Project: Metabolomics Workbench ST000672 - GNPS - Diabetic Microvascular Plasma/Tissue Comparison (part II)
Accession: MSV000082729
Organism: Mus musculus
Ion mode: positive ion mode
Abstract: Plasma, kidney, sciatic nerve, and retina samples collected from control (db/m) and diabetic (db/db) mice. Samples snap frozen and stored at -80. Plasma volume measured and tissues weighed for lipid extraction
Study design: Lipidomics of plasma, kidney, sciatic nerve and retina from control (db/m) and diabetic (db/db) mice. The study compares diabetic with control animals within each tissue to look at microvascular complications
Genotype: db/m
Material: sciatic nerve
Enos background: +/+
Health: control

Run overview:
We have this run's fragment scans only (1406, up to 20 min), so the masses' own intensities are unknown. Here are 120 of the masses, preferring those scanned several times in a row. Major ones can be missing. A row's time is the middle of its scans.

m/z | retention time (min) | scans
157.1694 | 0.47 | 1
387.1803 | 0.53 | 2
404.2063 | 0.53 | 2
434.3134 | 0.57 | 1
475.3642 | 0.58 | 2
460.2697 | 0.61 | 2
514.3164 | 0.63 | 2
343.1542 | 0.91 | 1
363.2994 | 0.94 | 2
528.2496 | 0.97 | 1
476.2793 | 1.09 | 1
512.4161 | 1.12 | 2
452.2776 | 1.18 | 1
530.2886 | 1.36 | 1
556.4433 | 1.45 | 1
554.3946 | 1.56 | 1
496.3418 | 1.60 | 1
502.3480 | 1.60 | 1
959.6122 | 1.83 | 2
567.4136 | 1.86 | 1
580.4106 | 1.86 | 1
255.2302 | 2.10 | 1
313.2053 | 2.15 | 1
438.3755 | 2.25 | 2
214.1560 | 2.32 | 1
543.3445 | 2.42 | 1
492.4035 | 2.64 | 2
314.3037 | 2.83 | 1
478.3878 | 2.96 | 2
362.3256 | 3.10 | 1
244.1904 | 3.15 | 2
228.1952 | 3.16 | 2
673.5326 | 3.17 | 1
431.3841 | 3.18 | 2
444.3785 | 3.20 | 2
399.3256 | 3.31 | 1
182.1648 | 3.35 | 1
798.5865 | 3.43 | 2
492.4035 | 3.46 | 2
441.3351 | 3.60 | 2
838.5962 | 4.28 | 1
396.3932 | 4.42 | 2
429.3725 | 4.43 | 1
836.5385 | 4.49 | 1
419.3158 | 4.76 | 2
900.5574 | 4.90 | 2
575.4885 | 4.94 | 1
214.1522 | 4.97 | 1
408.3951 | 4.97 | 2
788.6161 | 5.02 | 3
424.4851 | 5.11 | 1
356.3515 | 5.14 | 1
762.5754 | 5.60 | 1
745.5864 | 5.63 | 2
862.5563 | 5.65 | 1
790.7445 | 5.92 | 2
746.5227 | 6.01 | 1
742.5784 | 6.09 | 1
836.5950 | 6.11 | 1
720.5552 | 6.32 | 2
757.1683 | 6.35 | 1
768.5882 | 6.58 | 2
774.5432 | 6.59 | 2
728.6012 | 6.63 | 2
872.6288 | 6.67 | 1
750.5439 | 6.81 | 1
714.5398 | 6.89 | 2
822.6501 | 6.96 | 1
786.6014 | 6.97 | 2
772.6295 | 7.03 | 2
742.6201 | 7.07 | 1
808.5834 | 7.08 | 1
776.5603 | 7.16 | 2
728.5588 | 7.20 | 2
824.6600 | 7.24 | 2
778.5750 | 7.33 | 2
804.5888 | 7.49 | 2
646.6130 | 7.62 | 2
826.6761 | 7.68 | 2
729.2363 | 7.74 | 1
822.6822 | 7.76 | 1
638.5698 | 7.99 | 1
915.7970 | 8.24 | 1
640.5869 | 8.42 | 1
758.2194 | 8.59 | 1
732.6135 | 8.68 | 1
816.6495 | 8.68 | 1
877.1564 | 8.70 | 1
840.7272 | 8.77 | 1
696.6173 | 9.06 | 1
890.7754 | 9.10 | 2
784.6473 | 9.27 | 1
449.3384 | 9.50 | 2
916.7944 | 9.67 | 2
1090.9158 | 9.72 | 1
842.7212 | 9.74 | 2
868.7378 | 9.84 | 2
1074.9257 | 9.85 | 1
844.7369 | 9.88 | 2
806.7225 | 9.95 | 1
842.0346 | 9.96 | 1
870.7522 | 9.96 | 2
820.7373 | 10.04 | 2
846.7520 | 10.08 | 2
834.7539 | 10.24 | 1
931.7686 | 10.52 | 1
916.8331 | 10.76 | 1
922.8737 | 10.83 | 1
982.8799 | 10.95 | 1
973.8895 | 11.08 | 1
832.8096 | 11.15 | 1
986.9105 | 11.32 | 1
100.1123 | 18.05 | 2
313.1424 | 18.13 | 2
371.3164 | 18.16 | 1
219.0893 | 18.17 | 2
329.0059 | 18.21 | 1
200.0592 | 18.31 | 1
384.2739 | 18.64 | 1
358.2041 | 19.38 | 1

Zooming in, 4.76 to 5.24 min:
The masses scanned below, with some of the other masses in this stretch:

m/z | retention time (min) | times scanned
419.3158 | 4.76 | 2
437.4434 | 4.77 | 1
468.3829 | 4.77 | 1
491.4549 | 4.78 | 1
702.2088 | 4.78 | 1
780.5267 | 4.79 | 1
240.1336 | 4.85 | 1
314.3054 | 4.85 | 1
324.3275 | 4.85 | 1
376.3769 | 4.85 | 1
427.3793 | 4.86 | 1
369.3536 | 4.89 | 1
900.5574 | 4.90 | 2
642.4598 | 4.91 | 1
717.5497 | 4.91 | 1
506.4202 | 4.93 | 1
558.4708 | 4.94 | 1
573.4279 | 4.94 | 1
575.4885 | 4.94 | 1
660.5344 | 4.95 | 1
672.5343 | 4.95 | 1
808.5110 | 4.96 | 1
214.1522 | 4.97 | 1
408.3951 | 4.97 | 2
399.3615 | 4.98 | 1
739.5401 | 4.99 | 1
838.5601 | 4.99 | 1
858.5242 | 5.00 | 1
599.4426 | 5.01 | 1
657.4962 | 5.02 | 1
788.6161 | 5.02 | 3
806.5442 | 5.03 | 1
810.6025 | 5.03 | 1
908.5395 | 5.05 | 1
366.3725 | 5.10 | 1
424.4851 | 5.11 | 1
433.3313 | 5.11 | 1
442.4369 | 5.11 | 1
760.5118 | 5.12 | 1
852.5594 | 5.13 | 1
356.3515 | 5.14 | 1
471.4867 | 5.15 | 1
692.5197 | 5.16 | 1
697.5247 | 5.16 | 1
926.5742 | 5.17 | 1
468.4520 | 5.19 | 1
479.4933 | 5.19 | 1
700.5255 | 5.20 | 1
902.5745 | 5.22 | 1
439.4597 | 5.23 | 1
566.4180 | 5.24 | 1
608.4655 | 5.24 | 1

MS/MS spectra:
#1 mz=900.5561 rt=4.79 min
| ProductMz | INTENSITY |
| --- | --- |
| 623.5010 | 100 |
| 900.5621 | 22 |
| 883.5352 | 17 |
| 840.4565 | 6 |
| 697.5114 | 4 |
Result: [M+NH4]+ of PI 38:6, C47H79O13P (rule-based lipid annotation).
Assigned peaks:
  883.5352 = C47H80O13P+ (loss of NH3)
  900.5621 = precursor

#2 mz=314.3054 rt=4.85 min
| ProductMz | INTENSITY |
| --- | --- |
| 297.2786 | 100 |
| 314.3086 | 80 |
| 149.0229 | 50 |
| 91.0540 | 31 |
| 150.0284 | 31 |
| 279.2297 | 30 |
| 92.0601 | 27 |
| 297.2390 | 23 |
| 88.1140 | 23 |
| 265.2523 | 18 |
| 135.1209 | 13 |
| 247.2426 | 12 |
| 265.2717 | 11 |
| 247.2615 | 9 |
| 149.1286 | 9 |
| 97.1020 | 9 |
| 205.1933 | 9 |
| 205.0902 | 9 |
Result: Neutral losses: NH3 to 297.2786. By mass alone: 97.1020 C7H13+, 91.0540 C7H7+.

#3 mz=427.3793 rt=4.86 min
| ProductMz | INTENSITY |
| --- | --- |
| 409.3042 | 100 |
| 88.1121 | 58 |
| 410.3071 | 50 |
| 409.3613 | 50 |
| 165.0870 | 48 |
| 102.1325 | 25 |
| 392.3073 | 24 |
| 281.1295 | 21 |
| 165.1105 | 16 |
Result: Best ion formula, uncertain: C26H51O4+. A better scan would help confirm this.

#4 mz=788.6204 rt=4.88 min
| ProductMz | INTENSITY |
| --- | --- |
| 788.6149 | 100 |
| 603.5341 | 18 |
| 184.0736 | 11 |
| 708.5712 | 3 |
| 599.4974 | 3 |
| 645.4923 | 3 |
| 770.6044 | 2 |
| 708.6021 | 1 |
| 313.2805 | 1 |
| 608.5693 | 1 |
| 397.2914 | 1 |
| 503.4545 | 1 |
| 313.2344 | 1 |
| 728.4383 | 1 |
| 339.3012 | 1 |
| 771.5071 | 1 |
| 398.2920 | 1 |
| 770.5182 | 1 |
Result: Level 3: PC 36:1 | C44H86NO8P | [M+H]+.
Assigned peaks:
  184.0736 = C5H15NO4P+
  397.2914 = C30H37+
  603.5341 = C39H71O4+
  708.5712 = C42H79NO5P+
  770.6044 = C44H85NO7P+ (loss of H2O)
  788.6149 = precursor

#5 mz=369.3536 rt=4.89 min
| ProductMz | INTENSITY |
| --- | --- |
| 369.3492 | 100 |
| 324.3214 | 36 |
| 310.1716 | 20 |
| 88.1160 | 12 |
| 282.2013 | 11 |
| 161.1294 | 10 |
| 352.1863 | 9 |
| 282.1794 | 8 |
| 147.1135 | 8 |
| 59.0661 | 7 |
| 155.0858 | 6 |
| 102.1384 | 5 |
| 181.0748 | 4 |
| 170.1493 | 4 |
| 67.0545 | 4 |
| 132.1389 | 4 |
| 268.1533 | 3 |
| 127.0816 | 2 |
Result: By mass alone: 155.0858 C12H11+, 132.1389 C7H18NO+, 67.0545 C5H7+.

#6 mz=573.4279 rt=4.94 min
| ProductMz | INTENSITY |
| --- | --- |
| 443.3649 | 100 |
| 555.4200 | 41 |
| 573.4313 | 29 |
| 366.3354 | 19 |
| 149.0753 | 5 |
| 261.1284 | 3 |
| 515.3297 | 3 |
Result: Ion C31H61N2O5S+, likely [M+H]+ of C31H60N2O5S; structure open. Estimated probability 0.95. Likely class: Fatty Acyls.
Assigned peaks:
  149.0753 = C5H13N2OS+
  366.3354 = C23H44NO2+
  555.4200 = C31H59N2O4S+ (loss of H2O)
  573.4313 = precursor
Candidates for C31H60N2O5S [M+H]+, with the chance of each:
  CCCCCCCCCCCCCCCCCCCC(=O)SCCNC(=O)CCNC(=O)C(O)C(C)(C)CO (in silico) (0.21)
  something else (0.79)

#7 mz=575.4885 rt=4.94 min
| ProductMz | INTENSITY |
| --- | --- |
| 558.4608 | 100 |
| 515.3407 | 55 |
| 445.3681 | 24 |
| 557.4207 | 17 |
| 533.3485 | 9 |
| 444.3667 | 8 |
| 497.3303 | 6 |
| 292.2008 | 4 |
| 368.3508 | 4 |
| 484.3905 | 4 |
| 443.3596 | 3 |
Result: Best ion formula, uncertain: C34H63N4O3+. Estimated probability 0.64.
Assigned peaks:
  292.2008 = C16H26N3O2+
  445.3681 = C29H49O3+
  558.4608 = C34H60N3O3+ (loss of NH3)
Candidates for C34H59N3O3 [M+NH4]+, with the chance of each:
  CCCCCCCCCCCCCCCCCC(=O)Nc1cc(C(=O)NCCCC)cc(C(=O)NCCCC)c1 (in silico) (0.13)
  something else (0.87)

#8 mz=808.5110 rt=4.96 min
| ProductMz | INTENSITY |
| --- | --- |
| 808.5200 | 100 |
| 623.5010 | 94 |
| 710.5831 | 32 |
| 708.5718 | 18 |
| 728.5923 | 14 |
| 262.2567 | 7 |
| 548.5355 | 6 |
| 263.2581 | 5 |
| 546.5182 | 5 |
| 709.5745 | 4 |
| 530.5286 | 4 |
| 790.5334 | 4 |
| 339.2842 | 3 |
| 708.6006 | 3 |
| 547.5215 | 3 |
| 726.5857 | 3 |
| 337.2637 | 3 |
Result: Lipid: PS 38:6 (C44H74NO10P, [M+H]+).

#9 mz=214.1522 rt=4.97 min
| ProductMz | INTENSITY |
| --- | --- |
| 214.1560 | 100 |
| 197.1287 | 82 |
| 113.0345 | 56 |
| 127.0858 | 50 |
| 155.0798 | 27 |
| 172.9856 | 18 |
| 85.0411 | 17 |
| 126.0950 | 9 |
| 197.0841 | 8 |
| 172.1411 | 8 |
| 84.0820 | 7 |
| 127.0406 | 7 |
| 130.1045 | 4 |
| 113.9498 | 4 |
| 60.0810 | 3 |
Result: Ion C10H20N3O2+, likely [M+H]+ of C10H19N3O2; structure open. Estimated probability 0.77.
Assigned peaks:
  84.0820 = C5H10N+
  113.0345 = C4H5N2O2+
  127.0858 = C6H11N2O+ (loss of C4H9NO)
  197.1287 = C10H17N2O2+ (loss of NH3)
  214.1560 = precursor

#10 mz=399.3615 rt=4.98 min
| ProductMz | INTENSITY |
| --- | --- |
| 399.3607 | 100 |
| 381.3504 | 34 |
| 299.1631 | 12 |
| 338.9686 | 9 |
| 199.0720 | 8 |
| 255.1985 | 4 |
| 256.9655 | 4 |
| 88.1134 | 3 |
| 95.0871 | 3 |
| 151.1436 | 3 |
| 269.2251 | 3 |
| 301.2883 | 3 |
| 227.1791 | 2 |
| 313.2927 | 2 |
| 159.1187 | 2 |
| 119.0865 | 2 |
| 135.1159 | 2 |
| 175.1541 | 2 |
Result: Ion formula C28H47O+; adduct and structure open.

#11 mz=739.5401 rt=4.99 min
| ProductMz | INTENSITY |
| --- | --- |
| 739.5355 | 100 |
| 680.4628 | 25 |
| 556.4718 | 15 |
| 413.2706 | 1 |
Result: Likely the lipid SM 34:2;O3 (C39H77N2O7P, [M+Na]+). Estimated probability 0.89.
Assigned peaks:
  680.4628 = C36H68NNaO7P+ (loss of C3H9N)
  739.5355 = precursor

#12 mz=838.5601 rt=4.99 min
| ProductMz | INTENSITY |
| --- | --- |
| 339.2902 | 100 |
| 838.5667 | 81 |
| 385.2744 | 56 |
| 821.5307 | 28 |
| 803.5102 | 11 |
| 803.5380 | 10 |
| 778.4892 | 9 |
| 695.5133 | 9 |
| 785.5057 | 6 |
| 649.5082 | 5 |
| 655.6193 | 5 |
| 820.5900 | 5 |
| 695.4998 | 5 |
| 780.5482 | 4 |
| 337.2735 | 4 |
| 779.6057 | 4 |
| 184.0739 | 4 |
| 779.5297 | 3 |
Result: Best ion formula, uncertain: C46H81NO10P+.
Assigned peaks:
  339.2902 = C21H39O3+
  695.4998 = C40H72O7P+
  821.5307 = C46H78O10P+ (loss of NH3)
  838.5667 = precursor

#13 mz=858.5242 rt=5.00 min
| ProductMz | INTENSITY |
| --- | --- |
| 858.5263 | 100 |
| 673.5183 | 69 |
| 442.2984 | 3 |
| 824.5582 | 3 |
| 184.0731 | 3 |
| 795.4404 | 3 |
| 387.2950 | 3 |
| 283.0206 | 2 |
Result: Lipid: PS 42:9 (C48H76NO10P, [M+H]+).
Assigned peaks:
  442.2984 = C27H40NO4+
  858.5263 = precursor

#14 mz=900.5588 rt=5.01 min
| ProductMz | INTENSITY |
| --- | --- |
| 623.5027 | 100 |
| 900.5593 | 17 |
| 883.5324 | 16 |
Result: Ion C47H83NO13P+, likely [M+NH4]+ of C47H79O13P; structure open. Estimated probability 0.90. Likely class: Glycerophospholipids.
Assigned peaks:
  883.5324 = C47H80O13P+ (loss of NH3)
  900.5593 = precursor

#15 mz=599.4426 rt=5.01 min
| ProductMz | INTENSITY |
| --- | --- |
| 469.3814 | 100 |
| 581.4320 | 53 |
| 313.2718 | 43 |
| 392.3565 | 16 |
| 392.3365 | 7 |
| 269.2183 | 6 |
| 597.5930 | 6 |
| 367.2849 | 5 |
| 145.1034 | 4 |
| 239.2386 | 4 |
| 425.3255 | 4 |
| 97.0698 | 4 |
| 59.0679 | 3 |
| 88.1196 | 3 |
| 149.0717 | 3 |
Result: Ion C33H63N2O5S+, likely [M+H]+ of C33H62N2O5S; structure open. Estimated probability 0.71.
Assigned peaks:
  367.2849 = C22H39O4+
  581.4320 = C33H61N2O4S+ (loss of H2O)
Candidates for C33H62N2O5S [M+H]+, with the chance of each:
  CCCCCCCCC=CCCCCCCCCCCCC(=O)SCCNC(=O)CCNC(=O)C(O)C(C)(C)CO (in silico) (0.12)
  CCCCCCCCC=CCCCCCCCCCCCC(=O)N(CCC(=O)NCCS)C(=O)C(O)C(C)(C)CO (in silico) (0.03)
  something else (0.85)

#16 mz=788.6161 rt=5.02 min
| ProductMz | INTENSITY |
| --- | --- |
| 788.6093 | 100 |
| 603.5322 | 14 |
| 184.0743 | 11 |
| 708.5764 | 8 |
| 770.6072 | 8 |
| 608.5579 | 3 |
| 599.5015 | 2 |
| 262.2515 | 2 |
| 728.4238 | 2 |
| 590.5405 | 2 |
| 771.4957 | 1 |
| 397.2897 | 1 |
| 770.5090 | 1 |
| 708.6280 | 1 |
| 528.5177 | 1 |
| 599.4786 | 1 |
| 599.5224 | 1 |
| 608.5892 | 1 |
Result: [M+H]+ of PC 36:1, C44H86NO8P (rule-based lipid annotation).
Assigned peaks:
  184.0743 = C5H15NO4P+
  528.5177 = C36H66NO+
  599.4786 = C35H68O5P+
  603.5322 = C39H71O4+
  770.6072 = C44H85NO7P+ (loss of H2O)
  788.6093 = precursor

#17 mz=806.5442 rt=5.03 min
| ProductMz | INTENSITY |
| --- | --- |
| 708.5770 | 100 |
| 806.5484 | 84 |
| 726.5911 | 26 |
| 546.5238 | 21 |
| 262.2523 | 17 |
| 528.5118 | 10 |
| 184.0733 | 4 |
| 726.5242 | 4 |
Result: A weak lead: SHexCer 36:2;O2, C42H79NO11S, [M+H]+. Estimated probability 0.53.
Assigned peaks:
  262.2523 = C18H32N+
  546.5238 = C36H68NO2+
  708.5770 = C42H78NO7+ (loss of H2O4S)
  726.5242 = C37H76NO10S+ (loss of C5H4O)
  726.5911 = C42H80NO8+ (loss of SO3)
  806.5484 = precursor

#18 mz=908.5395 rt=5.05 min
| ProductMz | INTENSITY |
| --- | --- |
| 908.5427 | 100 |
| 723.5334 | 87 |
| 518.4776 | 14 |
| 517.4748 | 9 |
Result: Level 3: PS 46:12 | C52H78NO10P | [M+H]+.
Assigned peaks:
  518.4776 = C30H64NO5+
  908.5427 = precursor

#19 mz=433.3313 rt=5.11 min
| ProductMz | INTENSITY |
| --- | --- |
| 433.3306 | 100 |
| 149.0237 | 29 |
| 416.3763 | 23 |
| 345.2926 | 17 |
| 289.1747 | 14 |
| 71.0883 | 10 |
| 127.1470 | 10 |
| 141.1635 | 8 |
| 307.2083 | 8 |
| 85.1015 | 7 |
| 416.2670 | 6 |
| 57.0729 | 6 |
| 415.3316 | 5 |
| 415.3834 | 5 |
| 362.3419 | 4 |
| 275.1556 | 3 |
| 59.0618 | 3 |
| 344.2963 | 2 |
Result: Ion formula C27H45O4+; adduct and structure open. A better scan would help confirm this.

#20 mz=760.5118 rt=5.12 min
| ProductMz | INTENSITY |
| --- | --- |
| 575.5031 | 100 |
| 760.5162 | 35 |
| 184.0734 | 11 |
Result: Lipid PS 34:2 (C40H74NO10P, [M+H]+); chains and positions are not fixed. Estimated probability 1.00.
Assigned peaks:
  184.0734 = C5H15NO4P+
  575.5031 = C37H67O4+
  760.5162 = precursor

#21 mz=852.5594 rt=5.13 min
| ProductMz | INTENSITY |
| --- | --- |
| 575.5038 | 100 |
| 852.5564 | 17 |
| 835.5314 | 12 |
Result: Ion C43H83NO13P+, likely [M+NH4]+ of C43H79O13P; structure open. Estimated probability 0.97.
Assigned peaks:
  575.5038 = C37H67O4+
  835.5314 = C43H80O13P+ (loss of NH3)
  852.5564 = precursor

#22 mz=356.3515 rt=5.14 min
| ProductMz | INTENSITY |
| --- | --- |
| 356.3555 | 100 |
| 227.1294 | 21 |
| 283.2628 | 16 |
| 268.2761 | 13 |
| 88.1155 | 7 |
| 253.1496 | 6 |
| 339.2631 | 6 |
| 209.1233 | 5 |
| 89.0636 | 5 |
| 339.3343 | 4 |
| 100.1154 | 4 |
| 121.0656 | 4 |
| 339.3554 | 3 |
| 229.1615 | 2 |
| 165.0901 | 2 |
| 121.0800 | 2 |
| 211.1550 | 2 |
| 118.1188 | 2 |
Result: Ion formula C22H46NO2+; adduct and structure open. A better scan would help confirm this.

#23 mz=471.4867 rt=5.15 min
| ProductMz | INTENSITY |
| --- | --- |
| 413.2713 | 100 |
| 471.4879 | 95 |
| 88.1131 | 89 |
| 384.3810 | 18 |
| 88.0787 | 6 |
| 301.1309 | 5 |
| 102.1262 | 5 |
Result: Best ion formula, uncertain: C29H63N2O2+. This ion alone may not settle the call.

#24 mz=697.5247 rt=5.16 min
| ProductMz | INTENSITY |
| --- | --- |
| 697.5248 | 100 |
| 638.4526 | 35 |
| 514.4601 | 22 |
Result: Lipid SM 32:1;O2 (C37H75N2O6P, [M+Na]+); chains and positions are not fixed. Estimated probability 0.96.
Assigned peaks:
  638.4526 = C34H66NNaO6P+ (loss of C3H9N)
  697.5248 = precursor

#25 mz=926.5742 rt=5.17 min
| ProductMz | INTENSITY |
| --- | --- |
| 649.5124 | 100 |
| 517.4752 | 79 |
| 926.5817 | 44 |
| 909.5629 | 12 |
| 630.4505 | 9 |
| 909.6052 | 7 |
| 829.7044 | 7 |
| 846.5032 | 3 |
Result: Ion C49H85NO13P+, likely [M+NH4]+ of C49H81O13P; structure open. Estimated probability 0.81. Likely class: Glycerophospholipids. A better scan would help confirm this.
Assigned peaks:
  630.4505 = C34H65NO7P+
  926.5817 = precursor

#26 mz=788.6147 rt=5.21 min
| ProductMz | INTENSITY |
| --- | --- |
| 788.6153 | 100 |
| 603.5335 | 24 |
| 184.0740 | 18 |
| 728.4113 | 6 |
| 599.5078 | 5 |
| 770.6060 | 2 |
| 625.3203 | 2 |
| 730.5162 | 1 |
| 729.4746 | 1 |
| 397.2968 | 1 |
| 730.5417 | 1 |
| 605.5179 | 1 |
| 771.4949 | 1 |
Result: Lipid: PC 36:1 (C44H86NO8P, [M+H]+).
Assigned peaks:
  184.0740 = C5H15NO4P+
  603.5335 = C39H71O4+
  770.6060 = C44H85NO7P+ (loss of H2O)
  788.6153 = precursor

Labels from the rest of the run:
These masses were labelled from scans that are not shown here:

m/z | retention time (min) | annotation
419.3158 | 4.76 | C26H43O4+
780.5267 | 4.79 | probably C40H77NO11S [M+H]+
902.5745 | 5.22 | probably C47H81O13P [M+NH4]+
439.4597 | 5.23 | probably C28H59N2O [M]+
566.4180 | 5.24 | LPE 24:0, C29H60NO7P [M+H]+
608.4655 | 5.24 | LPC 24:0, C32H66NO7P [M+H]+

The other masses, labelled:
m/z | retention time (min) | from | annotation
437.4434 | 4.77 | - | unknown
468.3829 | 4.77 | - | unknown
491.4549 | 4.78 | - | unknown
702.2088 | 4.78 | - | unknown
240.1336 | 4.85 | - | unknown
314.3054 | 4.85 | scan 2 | unknown
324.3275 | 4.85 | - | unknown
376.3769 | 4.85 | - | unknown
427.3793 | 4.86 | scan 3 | tentatively C26H51O4+
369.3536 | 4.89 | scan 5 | unknown
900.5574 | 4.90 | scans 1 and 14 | PI 38:6, C47H79O13P [M+NH4]+
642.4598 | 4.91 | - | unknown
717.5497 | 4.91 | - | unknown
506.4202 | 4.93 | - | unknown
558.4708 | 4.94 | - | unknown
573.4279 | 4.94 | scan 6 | probably C31H60N2O5S [M+H]+
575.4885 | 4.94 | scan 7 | tentatively C34H63N4O3+
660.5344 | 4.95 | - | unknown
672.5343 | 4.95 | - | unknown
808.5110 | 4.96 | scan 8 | PS 38:6, C44H74NO10P [M+H]+
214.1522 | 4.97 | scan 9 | probably C10H19N3O2 [M+H]+
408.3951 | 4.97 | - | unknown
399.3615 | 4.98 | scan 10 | probably C28H47O+
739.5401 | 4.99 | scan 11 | likely SM 34:2;O3, C39H77N2O7P [M+Na]+
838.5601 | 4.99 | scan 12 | tentatively C46H81NO10P+
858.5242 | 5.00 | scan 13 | PS 42:9, C48H76NO10P [M+H]+
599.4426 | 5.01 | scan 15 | probably C33H62N2O5S [M+H]+
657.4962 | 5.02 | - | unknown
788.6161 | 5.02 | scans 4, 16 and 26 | PC 36:1, C44H86NO8P [M+H]+
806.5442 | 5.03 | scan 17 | tentatively SHexCer 36:2;O2, C42H79NO11S [M+H]+
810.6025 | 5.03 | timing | probably [M+Na]+ of the molecule that gives 788.6161 (PC 36:1)
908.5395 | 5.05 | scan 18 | PS 46:12, C52H78NO10P [M+H]+
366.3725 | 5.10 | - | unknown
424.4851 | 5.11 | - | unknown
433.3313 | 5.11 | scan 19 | probably C27H45O4+
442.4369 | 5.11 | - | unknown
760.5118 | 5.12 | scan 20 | PS 34:2, C40H74NO10P [M+H]+
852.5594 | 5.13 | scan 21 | probably C43H79O13P [M+NH4]+
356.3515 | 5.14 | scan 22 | probably C22H46NO2+
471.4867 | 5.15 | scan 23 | tentatively C29H63N2O2+
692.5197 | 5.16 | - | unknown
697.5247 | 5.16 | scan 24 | SM 32:1;O2, C37H75N2O6P [M+Na]+
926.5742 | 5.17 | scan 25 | probably C49H81O13P [M+NH4]+
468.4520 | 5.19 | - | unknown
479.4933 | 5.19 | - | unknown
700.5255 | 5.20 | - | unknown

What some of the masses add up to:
- At 5.02 min, 2 masses probably come from one molecule, PC 36:1 (C44H86NO8P): 788.6161 [M+H]+ and 810.6025 [M+Na]+.